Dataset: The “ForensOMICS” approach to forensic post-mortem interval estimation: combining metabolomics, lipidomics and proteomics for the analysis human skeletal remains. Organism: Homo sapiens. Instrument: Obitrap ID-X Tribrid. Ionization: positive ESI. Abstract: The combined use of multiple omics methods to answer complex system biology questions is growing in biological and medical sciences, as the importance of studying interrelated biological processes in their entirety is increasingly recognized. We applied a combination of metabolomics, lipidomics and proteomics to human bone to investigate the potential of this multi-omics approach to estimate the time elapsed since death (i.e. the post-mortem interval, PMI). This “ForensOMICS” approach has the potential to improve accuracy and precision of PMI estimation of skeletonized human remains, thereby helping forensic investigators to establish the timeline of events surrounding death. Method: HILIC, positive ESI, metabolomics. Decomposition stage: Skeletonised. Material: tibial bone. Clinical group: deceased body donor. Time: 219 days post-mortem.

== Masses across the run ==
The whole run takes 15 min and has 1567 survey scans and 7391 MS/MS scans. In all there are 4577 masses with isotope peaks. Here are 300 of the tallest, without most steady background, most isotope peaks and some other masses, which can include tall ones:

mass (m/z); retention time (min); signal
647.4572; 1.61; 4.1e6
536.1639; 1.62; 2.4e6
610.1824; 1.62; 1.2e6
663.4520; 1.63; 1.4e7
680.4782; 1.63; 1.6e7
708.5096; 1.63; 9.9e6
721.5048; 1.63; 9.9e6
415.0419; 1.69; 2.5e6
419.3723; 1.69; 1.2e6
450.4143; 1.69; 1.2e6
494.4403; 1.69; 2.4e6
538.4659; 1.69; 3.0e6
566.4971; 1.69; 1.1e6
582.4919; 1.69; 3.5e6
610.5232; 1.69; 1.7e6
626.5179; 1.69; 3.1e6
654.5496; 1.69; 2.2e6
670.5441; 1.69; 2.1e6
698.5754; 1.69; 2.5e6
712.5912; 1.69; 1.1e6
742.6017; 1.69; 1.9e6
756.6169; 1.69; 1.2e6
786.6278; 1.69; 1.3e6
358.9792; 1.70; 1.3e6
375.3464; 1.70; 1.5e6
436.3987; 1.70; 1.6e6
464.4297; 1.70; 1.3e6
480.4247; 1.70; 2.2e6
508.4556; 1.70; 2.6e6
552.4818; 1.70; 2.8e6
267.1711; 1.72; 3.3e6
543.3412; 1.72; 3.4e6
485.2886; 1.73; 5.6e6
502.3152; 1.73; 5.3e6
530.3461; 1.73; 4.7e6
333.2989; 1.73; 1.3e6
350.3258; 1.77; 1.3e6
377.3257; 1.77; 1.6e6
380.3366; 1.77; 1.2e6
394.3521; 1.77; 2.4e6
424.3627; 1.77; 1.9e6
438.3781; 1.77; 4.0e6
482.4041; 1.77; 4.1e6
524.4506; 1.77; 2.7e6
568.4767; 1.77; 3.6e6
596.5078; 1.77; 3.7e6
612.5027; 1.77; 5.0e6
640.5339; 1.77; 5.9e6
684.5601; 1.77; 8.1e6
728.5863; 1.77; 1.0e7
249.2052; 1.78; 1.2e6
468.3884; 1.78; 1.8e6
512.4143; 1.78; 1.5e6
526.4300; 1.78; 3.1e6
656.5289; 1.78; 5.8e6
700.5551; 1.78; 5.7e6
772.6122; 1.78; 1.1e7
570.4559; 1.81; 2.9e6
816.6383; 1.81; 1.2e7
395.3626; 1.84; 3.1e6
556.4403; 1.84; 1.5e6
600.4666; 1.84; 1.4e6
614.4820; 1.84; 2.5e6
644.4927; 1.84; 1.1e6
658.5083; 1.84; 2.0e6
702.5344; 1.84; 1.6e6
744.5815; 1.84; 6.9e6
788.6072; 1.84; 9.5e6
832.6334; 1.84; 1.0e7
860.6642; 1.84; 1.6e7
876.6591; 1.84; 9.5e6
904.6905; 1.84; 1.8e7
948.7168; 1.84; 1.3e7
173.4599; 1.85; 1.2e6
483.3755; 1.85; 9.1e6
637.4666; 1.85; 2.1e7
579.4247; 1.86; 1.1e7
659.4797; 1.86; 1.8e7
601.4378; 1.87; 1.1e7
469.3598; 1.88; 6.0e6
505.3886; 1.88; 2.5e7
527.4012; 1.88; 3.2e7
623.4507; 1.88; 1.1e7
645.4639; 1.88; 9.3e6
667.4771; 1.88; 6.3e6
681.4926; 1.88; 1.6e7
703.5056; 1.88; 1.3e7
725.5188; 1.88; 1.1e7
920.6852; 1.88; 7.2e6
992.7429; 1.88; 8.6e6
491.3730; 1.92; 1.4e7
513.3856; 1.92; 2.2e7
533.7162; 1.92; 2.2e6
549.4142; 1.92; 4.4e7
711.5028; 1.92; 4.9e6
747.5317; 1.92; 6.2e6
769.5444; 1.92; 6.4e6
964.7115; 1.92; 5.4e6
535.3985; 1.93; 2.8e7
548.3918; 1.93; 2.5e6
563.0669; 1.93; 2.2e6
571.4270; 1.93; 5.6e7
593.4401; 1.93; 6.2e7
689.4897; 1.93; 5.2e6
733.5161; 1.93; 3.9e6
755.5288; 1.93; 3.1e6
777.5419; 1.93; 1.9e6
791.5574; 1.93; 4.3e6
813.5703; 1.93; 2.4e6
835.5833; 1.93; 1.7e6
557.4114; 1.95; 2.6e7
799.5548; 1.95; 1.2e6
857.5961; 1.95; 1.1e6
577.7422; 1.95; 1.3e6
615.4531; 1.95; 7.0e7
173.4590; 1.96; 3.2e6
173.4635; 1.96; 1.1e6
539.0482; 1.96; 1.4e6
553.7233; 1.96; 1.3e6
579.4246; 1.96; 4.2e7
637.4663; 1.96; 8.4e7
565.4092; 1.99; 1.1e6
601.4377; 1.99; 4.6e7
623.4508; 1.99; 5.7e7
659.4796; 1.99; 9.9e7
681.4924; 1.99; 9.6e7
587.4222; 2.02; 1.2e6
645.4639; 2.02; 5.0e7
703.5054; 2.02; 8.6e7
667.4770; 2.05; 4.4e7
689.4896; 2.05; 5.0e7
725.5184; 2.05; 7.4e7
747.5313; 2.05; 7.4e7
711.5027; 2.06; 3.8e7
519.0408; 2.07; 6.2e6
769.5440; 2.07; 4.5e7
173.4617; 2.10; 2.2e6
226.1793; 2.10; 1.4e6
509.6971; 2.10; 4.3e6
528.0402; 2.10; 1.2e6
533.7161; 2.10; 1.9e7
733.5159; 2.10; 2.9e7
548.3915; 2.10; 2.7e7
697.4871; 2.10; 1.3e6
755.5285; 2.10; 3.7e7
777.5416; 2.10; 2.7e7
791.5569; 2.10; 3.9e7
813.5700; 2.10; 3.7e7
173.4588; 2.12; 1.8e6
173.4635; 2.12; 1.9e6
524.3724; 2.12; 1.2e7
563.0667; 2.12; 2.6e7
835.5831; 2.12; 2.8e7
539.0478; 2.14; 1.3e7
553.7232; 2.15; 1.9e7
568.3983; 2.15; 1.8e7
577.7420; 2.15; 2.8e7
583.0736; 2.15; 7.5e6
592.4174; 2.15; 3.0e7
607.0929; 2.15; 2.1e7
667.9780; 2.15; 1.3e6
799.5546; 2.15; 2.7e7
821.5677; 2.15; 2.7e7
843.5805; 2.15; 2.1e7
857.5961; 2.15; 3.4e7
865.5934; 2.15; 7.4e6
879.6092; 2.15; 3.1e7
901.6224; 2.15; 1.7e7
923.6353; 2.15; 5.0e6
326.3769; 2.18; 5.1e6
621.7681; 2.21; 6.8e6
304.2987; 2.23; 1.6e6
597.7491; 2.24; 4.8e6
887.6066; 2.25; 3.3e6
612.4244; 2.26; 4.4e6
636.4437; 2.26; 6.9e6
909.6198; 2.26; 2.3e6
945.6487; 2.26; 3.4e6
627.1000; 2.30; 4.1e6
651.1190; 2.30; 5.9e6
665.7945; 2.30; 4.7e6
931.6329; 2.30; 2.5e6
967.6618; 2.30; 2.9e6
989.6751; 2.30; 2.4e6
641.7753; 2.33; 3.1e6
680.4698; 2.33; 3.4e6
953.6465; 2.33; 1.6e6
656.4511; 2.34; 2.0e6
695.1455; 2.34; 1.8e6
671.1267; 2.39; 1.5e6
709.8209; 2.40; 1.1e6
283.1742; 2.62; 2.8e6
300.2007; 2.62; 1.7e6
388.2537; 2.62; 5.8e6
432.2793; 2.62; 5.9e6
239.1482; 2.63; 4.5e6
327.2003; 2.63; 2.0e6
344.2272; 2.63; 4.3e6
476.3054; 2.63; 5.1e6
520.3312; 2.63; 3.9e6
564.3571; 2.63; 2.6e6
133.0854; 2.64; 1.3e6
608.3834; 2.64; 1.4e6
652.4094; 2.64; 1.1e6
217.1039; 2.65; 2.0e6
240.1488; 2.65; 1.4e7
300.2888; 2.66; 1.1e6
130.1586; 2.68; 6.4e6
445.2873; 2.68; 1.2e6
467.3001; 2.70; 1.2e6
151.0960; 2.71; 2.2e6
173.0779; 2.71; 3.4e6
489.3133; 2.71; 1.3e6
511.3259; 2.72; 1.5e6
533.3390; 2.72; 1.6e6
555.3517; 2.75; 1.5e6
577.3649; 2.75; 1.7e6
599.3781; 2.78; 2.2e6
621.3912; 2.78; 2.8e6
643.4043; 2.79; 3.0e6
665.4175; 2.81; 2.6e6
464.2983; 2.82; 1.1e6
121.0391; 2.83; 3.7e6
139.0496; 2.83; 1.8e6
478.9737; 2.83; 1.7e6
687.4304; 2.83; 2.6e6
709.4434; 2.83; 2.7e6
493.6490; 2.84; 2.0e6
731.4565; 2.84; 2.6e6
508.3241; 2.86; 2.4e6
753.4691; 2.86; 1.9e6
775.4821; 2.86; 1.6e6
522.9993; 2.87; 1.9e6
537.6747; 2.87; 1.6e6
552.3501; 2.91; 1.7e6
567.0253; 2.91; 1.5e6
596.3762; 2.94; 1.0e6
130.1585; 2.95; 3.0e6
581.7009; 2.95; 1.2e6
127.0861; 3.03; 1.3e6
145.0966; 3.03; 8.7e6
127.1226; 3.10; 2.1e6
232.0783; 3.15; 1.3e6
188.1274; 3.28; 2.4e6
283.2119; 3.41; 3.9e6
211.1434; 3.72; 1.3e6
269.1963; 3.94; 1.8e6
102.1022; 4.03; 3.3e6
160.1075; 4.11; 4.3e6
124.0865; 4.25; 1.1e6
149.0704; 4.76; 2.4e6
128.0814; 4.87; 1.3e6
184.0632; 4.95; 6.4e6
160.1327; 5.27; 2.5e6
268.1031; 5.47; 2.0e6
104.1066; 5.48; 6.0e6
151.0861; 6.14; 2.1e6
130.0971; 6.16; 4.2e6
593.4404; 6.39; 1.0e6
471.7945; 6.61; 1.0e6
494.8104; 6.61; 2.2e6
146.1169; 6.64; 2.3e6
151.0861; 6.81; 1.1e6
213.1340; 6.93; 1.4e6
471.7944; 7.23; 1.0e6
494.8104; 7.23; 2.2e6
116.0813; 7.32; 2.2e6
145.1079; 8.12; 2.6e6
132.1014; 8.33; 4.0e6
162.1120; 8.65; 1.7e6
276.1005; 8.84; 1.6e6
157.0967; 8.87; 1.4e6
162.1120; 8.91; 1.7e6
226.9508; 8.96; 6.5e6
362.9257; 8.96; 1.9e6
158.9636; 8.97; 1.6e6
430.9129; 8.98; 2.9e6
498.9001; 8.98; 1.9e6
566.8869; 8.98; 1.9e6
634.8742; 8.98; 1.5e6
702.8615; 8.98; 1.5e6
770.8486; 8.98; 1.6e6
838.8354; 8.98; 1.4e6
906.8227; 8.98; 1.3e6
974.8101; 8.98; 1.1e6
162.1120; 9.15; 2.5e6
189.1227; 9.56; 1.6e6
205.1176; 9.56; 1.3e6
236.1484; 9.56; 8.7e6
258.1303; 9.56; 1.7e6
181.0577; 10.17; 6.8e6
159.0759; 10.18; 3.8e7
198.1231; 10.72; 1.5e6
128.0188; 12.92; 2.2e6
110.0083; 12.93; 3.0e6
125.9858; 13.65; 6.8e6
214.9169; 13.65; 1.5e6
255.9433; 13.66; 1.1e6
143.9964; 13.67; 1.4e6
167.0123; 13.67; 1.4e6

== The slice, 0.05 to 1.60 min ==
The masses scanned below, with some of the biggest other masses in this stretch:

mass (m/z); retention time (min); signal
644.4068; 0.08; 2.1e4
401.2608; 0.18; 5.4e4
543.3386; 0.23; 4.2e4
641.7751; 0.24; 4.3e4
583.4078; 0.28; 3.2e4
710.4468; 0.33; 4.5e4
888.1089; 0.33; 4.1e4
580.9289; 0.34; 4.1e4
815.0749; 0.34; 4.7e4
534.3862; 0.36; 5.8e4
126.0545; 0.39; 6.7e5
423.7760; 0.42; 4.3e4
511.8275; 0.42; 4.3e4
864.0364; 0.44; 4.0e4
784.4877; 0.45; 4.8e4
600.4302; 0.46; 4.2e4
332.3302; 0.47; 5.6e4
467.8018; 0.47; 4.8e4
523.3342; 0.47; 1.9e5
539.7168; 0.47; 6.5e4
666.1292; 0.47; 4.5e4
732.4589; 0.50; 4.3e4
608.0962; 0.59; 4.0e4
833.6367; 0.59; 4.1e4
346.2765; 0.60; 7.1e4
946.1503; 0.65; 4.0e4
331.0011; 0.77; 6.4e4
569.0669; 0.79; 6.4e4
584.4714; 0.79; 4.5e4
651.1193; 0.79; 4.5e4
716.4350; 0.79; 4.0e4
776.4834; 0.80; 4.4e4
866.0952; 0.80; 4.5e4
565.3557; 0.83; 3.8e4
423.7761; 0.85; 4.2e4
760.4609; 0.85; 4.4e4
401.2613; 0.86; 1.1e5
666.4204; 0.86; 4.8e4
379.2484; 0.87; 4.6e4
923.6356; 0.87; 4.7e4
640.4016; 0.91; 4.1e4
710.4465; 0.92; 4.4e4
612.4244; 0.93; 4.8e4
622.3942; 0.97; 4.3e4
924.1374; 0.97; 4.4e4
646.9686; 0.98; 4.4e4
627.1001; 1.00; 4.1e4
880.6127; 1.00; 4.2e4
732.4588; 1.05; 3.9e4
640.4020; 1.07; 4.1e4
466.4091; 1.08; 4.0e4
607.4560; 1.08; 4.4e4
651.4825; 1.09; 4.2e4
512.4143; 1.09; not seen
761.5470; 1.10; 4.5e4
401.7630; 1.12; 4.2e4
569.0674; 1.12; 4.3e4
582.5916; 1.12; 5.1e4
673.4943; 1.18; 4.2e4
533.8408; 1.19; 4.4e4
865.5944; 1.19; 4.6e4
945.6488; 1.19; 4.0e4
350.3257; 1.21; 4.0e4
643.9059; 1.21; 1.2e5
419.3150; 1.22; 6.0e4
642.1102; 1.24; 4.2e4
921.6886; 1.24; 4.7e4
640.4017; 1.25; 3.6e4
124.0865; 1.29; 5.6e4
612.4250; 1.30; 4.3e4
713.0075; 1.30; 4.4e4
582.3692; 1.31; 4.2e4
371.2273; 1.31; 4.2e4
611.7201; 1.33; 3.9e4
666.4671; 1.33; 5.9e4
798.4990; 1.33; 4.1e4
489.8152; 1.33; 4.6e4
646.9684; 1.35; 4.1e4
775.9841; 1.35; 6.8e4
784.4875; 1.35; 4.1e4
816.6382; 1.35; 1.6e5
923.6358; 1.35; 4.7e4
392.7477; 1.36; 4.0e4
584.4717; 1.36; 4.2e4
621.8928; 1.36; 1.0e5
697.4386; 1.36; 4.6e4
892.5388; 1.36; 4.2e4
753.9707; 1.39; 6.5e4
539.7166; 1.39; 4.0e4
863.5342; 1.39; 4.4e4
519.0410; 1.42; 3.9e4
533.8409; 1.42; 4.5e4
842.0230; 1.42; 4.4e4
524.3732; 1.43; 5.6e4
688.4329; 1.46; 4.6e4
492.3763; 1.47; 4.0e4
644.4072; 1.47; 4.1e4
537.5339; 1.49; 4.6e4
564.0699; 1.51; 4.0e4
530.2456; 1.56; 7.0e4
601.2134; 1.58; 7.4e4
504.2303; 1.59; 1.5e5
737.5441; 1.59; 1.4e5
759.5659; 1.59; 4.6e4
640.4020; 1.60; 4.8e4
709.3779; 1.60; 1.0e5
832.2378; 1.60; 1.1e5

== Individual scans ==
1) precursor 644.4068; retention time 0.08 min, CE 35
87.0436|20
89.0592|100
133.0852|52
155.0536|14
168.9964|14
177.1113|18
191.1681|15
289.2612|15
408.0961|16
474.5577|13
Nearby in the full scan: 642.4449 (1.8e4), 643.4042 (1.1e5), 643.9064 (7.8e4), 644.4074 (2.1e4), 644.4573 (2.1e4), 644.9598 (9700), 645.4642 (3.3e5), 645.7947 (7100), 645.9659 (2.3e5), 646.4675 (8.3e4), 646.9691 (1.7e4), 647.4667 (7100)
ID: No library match. No confident formula. The spectrum may be mixed.

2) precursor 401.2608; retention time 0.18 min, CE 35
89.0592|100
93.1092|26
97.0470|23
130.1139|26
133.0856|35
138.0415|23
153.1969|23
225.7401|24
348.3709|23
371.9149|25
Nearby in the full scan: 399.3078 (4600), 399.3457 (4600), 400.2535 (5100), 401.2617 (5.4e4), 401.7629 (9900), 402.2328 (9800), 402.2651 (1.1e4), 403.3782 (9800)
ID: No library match. No confident formula.

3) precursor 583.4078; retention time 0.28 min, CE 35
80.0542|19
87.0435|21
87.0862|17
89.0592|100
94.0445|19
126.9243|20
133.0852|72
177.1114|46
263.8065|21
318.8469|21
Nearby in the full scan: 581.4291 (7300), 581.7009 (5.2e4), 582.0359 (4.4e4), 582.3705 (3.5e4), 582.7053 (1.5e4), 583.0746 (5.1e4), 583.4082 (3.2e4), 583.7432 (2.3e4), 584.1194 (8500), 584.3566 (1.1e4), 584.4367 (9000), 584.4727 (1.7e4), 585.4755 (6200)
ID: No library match. No confident formula. The spectrum may be mixed.

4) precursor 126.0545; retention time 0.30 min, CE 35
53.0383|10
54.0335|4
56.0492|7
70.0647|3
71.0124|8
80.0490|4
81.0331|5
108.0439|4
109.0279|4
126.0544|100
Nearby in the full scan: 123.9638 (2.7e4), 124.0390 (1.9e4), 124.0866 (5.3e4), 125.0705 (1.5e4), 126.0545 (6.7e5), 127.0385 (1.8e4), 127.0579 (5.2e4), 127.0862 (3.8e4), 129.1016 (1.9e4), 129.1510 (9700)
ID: Composition C6H8NO2+; not identified further. Confidence 1.00.

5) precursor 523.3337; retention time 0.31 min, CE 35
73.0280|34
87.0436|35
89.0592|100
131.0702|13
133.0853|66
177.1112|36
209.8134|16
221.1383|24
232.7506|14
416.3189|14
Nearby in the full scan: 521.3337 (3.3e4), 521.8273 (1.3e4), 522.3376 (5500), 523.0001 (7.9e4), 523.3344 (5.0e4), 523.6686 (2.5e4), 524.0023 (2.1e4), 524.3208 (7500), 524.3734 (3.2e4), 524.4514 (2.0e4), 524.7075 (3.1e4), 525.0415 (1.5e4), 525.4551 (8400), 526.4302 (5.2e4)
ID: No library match. No confident formula. The spectrum may be mixed.

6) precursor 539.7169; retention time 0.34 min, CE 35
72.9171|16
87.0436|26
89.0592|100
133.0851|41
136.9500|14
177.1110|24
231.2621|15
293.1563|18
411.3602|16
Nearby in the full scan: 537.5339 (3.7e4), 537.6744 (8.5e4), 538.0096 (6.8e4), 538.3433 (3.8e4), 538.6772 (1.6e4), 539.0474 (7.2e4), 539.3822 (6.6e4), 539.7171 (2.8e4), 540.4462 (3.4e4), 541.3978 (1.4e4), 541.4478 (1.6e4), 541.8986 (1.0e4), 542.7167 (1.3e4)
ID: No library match. No confident formula. The spectrum may be mixed.

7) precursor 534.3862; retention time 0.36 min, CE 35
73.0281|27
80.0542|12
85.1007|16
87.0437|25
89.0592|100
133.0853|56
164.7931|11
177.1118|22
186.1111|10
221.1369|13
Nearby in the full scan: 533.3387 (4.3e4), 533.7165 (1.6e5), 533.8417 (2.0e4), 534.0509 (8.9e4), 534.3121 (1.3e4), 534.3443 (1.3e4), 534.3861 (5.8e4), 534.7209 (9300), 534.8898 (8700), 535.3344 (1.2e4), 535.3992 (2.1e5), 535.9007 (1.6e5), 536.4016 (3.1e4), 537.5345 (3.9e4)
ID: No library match. No confident formula. The spectrum may be mixed.

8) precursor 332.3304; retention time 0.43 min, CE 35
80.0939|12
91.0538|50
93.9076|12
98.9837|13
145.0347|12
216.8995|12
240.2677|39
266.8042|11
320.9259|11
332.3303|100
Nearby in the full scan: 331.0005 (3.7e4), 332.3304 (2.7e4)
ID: [M]+ of C23H42N; a weak lead is Benzyl-dimethyl-tetradecylammonium, CCCCCCCCCCCCCC[N+](C)(C)Cc1ccccc1 or something close to it.

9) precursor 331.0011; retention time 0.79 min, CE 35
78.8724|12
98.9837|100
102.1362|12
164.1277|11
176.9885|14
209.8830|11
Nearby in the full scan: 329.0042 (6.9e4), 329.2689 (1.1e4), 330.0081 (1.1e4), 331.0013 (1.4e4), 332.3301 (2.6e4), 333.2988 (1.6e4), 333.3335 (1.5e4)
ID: Likely inorganic or metal-containing ion. Confidence 0.65.

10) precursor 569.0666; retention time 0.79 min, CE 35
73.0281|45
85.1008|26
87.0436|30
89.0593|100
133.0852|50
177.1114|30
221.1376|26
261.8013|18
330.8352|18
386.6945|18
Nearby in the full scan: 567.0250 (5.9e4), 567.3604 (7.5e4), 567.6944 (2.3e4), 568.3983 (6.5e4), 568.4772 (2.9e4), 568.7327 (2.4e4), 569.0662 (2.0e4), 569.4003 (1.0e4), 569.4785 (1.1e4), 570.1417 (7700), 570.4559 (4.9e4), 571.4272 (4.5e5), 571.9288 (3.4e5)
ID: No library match. Ranked ion formulas (unconfirmed): C23H22O15P+ 0.22. The spectrum may be mixed.

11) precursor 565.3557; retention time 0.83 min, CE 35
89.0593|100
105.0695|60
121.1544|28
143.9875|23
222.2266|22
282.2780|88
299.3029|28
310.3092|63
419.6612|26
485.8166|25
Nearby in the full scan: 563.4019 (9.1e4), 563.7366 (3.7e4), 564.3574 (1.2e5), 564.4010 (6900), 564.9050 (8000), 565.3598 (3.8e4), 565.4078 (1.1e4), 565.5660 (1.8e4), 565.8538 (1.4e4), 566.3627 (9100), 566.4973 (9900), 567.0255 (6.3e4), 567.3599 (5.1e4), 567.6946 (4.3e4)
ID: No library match. No confident formula. The spectrum may be mixed.

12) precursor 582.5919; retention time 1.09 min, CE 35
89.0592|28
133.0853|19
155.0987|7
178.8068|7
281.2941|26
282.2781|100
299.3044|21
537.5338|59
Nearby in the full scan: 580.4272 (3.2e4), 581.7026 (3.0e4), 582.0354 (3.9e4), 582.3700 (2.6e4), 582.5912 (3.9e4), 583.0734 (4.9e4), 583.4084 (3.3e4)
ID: Best ion formula, uncertain: C36H76N3O2+. Confidence 0.58. The spectrum may be mixed.
Chance of each structure for C36H72N2O2 [M+NH4]+:
- 0.16 N-[2-(hexadecanoylamino)ethyl]octadecanamide, CCCCCCCCCCCCCCCCCC(=O)NCCNC(=O)CCCCCCCCCCCCCCC
- 0.84 none of these

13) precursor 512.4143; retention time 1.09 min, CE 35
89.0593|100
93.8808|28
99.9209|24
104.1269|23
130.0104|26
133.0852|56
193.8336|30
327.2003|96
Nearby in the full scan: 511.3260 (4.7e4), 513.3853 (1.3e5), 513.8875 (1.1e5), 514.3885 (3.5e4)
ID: C26H58NO8+; most likely C26H54O8 as [M+NH4]+. No structure assigned. Confidence 0.94.
Chance of each structure for C26H54O8 [M+NH4]+:
- 0.22 Dodecylheptaglycol, CCCCCCCCCCCCOCCOCCOCCOCCOCCOCCOCCO
- 0.78 none of these

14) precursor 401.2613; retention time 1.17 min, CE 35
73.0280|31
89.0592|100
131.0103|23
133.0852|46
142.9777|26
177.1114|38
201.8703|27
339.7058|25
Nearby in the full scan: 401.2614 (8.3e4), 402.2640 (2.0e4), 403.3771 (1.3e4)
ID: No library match. No confident formula.

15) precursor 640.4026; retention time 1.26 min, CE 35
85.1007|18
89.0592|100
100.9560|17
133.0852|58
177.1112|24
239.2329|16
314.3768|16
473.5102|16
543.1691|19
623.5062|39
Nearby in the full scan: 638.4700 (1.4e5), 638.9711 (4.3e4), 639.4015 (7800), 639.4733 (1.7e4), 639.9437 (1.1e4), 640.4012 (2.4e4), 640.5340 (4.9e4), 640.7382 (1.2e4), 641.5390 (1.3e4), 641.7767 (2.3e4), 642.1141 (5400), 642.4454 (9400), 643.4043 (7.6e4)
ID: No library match. No confident formula. The spectrum may be mixed.

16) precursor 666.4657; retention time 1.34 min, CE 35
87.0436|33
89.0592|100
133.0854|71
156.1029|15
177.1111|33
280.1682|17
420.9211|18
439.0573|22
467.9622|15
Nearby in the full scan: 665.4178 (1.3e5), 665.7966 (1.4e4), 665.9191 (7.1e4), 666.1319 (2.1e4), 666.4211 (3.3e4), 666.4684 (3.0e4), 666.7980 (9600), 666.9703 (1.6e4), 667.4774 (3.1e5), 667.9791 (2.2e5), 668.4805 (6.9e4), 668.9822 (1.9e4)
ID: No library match. Ranked ion formulas (unconfirmed): C36H64N3O8+ 0.24. The spectrum may be mixed.

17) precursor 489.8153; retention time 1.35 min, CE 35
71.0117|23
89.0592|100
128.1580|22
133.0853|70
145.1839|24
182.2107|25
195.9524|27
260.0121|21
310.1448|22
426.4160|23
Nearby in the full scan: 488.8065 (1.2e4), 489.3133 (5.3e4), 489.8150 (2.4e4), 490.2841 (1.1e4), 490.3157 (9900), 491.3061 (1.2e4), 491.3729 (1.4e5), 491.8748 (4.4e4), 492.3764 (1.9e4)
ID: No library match. No confident formula. The spectrum may be mixed.

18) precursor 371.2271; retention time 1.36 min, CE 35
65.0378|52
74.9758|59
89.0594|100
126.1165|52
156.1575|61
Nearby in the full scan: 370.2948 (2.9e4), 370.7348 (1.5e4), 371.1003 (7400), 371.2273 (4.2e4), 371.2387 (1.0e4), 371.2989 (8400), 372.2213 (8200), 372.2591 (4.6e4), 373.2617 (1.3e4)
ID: Composition C16H35O9+; not identified further. This scan alone may not settle the call. Much of the strong signal is not assigned to this ion.

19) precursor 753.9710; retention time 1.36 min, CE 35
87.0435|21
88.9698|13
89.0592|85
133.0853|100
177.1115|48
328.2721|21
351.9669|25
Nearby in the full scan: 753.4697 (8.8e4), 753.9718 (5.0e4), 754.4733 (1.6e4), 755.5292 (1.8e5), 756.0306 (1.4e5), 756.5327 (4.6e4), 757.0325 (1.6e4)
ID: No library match. No confident formula. The spectrum may be mixed.

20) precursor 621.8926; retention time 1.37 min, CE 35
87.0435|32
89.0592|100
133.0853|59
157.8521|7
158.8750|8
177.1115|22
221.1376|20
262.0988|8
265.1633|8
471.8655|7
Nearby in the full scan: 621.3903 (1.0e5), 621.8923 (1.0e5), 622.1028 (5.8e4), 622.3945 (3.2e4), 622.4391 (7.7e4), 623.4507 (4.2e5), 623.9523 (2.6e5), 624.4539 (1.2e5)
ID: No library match. No confident formula. The spectrum may be mixed.

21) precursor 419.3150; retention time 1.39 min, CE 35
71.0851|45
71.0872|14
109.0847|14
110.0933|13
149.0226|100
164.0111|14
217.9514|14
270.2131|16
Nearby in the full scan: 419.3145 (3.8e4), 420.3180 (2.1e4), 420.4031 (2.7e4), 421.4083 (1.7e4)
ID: C26H43O4+; most likely C26H42O4 as [M+H]+. No structure assigned. Confidence 0.74. Class: Benzene and substituted derivatives.

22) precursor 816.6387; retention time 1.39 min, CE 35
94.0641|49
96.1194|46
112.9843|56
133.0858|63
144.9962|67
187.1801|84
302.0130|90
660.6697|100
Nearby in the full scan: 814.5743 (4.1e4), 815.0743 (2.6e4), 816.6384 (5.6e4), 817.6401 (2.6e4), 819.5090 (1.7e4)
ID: Best ion formula, uncertain: C42H90NO13+. This scan alone may not settle the call.

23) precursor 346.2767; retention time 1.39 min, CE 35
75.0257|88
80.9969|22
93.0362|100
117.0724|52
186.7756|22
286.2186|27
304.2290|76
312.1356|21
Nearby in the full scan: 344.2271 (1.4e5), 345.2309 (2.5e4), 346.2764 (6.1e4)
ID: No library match. Ranked ion formulas (unconfirmed): C19H40NO2S+ 0.49. Neutral losses: C3H6 to 304.2290.

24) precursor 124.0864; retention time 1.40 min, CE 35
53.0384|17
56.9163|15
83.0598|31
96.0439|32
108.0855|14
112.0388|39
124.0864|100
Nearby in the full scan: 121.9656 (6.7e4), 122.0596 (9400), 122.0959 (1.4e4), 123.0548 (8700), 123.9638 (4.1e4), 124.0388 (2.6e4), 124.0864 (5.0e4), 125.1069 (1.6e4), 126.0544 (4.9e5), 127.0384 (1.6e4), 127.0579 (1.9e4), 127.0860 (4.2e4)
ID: Composition C6H10N3+; not identified further. This scan alone may not settle the call. The spectrum may be mixed.

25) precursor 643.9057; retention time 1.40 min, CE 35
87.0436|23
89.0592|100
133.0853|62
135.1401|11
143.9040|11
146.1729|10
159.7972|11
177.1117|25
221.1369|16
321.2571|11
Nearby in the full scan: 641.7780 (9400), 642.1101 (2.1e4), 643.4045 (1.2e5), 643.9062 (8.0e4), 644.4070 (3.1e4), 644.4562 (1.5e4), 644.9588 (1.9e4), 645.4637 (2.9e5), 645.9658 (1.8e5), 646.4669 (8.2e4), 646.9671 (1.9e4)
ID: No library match. No confident formula. The spectrum may be mixed.

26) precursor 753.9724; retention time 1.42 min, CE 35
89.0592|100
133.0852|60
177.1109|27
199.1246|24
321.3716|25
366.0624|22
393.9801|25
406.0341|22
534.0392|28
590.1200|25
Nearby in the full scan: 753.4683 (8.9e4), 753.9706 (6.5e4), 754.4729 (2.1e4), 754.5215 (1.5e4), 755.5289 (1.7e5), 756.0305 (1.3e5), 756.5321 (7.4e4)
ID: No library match. No confident formula. The spectrum may be mixed.

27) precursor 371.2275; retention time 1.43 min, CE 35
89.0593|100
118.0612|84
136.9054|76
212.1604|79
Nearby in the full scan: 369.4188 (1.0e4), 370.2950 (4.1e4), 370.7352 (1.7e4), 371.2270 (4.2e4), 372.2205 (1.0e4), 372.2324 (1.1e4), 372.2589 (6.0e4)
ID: [M+H]+ of C16H34O9; best candidate, uncertain: Octaethylene glycol, OCCOCCOCCOCCOCCOCCOCCOCCO. This scan alone may not settle the call. Confidence 0.61.
Chance of each structure for C16H34O9 [M+H]+:
- 0.61 Octaethylene glycol, OCCOCCOCCOCCOCCOCCOCCOCCO
- 0.39 none of these

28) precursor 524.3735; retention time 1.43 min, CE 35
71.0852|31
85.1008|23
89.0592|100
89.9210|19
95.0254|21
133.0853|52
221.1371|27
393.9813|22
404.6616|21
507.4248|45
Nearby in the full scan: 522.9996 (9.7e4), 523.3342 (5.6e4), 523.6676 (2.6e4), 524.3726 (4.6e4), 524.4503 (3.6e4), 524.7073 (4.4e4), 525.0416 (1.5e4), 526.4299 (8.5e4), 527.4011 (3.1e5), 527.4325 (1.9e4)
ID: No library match. No confident formula. The spectrum may be mixed.

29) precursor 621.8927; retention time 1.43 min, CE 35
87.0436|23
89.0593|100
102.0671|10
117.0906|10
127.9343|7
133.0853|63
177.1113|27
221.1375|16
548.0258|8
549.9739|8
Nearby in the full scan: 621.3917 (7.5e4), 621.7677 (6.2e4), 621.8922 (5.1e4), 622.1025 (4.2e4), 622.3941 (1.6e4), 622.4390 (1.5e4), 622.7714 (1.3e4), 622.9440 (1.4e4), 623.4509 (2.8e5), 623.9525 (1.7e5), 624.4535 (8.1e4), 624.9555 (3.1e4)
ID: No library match. No confident formula. The spectrum may be mixed.

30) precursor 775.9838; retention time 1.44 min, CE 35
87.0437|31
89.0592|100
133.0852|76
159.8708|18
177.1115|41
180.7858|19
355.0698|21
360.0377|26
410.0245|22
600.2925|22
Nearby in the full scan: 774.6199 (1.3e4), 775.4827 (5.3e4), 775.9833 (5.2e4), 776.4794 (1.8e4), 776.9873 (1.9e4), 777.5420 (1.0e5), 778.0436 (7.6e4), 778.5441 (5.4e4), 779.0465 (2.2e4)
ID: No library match. No confident formula. The spectrum may be mixed.

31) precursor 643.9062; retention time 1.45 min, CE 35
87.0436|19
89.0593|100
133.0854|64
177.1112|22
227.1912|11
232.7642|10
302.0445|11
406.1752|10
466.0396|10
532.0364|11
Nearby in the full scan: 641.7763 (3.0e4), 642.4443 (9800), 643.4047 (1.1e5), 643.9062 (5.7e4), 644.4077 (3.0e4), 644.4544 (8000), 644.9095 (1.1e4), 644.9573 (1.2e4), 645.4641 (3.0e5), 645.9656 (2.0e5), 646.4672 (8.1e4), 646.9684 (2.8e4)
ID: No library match. No confident formula. The spectrum may be mixed.

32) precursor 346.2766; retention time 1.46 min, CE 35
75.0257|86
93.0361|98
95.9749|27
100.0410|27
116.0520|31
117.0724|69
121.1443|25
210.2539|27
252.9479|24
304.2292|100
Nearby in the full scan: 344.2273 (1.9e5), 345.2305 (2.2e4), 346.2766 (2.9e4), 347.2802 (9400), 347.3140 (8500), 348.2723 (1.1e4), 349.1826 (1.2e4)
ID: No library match. Ranked ion formulas (unconfirmed): C19H40NO2S+ 0.48. Neutral losses: C3H6 to 304.2292.

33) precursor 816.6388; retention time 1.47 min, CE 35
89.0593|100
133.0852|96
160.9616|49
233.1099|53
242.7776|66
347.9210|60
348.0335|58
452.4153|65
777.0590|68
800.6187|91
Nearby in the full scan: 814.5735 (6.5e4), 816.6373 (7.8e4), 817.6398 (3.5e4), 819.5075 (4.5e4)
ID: Best ion formula, uncertain: C42H90NO13+. This scan alone may not settle the call. Much of the strong signal is not assigned to this ion.

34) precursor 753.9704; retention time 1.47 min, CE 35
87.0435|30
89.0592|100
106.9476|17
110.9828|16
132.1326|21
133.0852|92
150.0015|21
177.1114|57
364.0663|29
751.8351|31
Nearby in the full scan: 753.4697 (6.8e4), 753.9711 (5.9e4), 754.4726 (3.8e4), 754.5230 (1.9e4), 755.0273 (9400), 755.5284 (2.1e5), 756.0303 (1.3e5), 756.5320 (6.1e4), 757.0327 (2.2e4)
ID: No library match. No confident formula. The spectrum may be mixed.

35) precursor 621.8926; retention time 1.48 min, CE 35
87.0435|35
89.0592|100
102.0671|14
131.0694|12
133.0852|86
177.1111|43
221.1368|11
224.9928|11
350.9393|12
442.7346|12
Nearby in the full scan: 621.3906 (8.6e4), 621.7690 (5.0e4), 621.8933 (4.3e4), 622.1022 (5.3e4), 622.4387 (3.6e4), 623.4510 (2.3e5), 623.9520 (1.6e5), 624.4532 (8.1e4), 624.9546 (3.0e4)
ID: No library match. No confident formula. The spectrum may be mixed.

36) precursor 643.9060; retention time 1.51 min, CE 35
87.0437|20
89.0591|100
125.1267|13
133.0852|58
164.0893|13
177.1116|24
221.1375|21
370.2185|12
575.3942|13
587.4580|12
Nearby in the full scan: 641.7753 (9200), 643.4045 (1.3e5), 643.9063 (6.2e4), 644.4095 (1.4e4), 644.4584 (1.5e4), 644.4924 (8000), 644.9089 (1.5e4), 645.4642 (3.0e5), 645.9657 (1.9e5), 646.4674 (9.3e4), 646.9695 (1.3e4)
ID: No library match. No confident formula. The spectrum may be mixed.

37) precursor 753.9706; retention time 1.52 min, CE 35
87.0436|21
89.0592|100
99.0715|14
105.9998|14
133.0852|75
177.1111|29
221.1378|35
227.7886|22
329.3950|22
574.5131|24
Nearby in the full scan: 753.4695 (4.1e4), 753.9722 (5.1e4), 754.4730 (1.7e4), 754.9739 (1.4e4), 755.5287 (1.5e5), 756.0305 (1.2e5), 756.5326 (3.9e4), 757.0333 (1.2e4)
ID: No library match. No confident formula. The spectrum may be mixed.

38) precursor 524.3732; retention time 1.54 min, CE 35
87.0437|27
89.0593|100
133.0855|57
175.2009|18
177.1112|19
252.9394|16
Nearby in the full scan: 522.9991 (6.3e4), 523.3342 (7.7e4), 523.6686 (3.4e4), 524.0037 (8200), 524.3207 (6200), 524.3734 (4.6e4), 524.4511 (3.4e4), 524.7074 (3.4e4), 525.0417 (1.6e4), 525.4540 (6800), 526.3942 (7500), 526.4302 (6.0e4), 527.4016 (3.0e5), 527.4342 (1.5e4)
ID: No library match. No confident formula. The spectrum may be mixed.

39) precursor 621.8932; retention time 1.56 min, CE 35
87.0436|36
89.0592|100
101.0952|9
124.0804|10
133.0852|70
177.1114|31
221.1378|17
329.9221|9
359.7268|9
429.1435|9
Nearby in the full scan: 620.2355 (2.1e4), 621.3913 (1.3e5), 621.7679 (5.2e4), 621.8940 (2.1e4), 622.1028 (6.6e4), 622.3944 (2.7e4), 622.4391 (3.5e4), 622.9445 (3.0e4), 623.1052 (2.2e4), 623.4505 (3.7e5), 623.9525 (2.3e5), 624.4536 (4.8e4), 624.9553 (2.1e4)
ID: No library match. No confident formula. The spectrum may be mixed.

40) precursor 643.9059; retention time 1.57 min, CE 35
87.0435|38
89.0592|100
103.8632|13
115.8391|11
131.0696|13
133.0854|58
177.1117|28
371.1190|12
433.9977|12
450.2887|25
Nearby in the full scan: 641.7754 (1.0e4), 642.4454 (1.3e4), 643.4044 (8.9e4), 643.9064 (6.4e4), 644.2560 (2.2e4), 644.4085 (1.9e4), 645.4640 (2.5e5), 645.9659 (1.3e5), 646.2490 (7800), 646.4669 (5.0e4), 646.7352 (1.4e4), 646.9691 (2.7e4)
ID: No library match. No confident formula. The spectrum may be mixed.

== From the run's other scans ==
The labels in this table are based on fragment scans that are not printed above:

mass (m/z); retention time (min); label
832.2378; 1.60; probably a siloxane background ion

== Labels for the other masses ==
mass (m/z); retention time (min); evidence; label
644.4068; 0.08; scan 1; no label
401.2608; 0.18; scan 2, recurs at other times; no label (perhaps background, or a peak's tail)
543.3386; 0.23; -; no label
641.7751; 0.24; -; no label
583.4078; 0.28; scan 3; no label
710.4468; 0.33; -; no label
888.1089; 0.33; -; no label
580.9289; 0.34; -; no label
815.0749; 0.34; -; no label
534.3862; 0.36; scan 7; no label
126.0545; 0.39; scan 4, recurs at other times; C6H8NO2+ (perhaps background, or a peak's tail)
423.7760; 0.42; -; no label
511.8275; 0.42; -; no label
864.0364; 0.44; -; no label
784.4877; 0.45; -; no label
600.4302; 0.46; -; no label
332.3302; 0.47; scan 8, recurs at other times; tentatively Benzyl-dimethyl-tetradecylammonium or an isomer, C23H42N [M]+, usually a lab contaminant (perhaps background, or a peak's tail)
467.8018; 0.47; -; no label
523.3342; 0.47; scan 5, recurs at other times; no label (perhaps background, or a peak's tail)
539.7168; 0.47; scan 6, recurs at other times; no label (perhaps background, or a peak's tail)
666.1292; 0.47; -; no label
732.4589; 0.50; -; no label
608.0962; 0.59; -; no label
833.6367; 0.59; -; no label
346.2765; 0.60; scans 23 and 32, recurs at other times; no label (perhaps background, or a peak's tail)
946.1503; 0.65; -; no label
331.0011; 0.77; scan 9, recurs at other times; probably an inorganic or metal-containing ion (perhaps background, or a peak's tail)
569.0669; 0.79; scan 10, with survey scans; probably an isotope peak of 568.7331
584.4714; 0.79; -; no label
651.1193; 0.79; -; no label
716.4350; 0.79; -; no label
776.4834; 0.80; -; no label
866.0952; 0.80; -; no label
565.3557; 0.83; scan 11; no label
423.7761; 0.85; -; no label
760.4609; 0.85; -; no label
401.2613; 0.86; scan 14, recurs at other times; no label (perhaps background, or a peak's tail)
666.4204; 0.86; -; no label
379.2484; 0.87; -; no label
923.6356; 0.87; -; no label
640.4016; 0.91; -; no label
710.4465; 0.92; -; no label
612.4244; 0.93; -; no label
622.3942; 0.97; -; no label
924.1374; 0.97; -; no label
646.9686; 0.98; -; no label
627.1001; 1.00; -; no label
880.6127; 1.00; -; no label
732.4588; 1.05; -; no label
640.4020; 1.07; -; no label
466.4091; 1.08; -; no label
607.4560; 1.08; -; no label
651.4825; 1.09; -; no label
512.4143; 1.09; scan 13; probably C26H54O8 [M+NH4]+ (not in the survey scan, so doubtful)
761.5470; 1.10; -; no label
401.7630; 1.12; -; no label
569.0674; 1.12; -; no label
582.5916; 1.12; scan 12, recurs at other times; tentatively C36H76N3O2+ (the spectrum may be mixed) (perhaps background, or a peak's tail)
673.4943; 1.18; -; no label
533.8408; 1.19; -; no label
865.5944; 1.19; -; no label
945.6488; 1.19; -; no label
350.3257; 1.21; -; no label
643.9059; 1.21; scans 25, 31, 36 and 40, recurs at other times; no label (perhaps background, or a peak's tail)
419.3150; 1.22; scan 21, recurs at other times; probably C26H42O4 [M+H]+ (perhaps background, or a peak's tail)
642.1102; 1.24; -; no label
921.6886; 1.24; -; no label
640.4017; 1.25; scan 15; no label
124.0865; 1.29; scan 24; probably C6H10N3+ (the spectrum may be mixed)
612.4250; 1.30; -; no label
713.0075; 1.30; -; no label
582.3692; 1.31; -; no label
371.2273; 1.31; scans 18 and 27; tentatively Octaethylene glycol, C16H34O9 [M+H]+, usually a lab contaminant
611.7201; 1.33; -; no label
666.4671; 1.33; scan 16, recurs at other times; no label (perhaps background, or a peak's tail)
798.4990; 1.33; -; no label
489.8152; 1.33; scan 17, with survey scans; probably an isotope peak of 489.3132
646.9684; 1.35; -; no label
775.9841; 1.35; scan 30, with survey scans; probably an isotope peak of 775.4824
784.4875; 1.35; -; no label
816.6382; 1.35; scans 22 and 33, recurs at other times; tentatively C42H90NO13+ (perhaps background, or a peak's tail)
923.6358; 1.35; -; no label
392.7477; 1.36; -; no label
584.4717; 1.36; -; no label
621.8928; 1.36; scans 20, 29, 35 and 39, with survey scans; probably an isotope peak of 621.3912
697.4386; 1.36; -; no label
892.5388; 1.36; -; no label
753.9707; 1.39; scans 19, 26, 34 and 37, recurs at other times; no label (perhaps background, or a peak's tail)
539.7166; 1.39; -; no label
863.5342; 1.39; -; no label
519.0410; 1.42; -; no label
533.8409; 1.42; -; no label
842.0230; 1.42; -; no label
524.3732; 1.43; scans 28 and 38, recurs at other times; no label (perhaps background, or a peak's tail)
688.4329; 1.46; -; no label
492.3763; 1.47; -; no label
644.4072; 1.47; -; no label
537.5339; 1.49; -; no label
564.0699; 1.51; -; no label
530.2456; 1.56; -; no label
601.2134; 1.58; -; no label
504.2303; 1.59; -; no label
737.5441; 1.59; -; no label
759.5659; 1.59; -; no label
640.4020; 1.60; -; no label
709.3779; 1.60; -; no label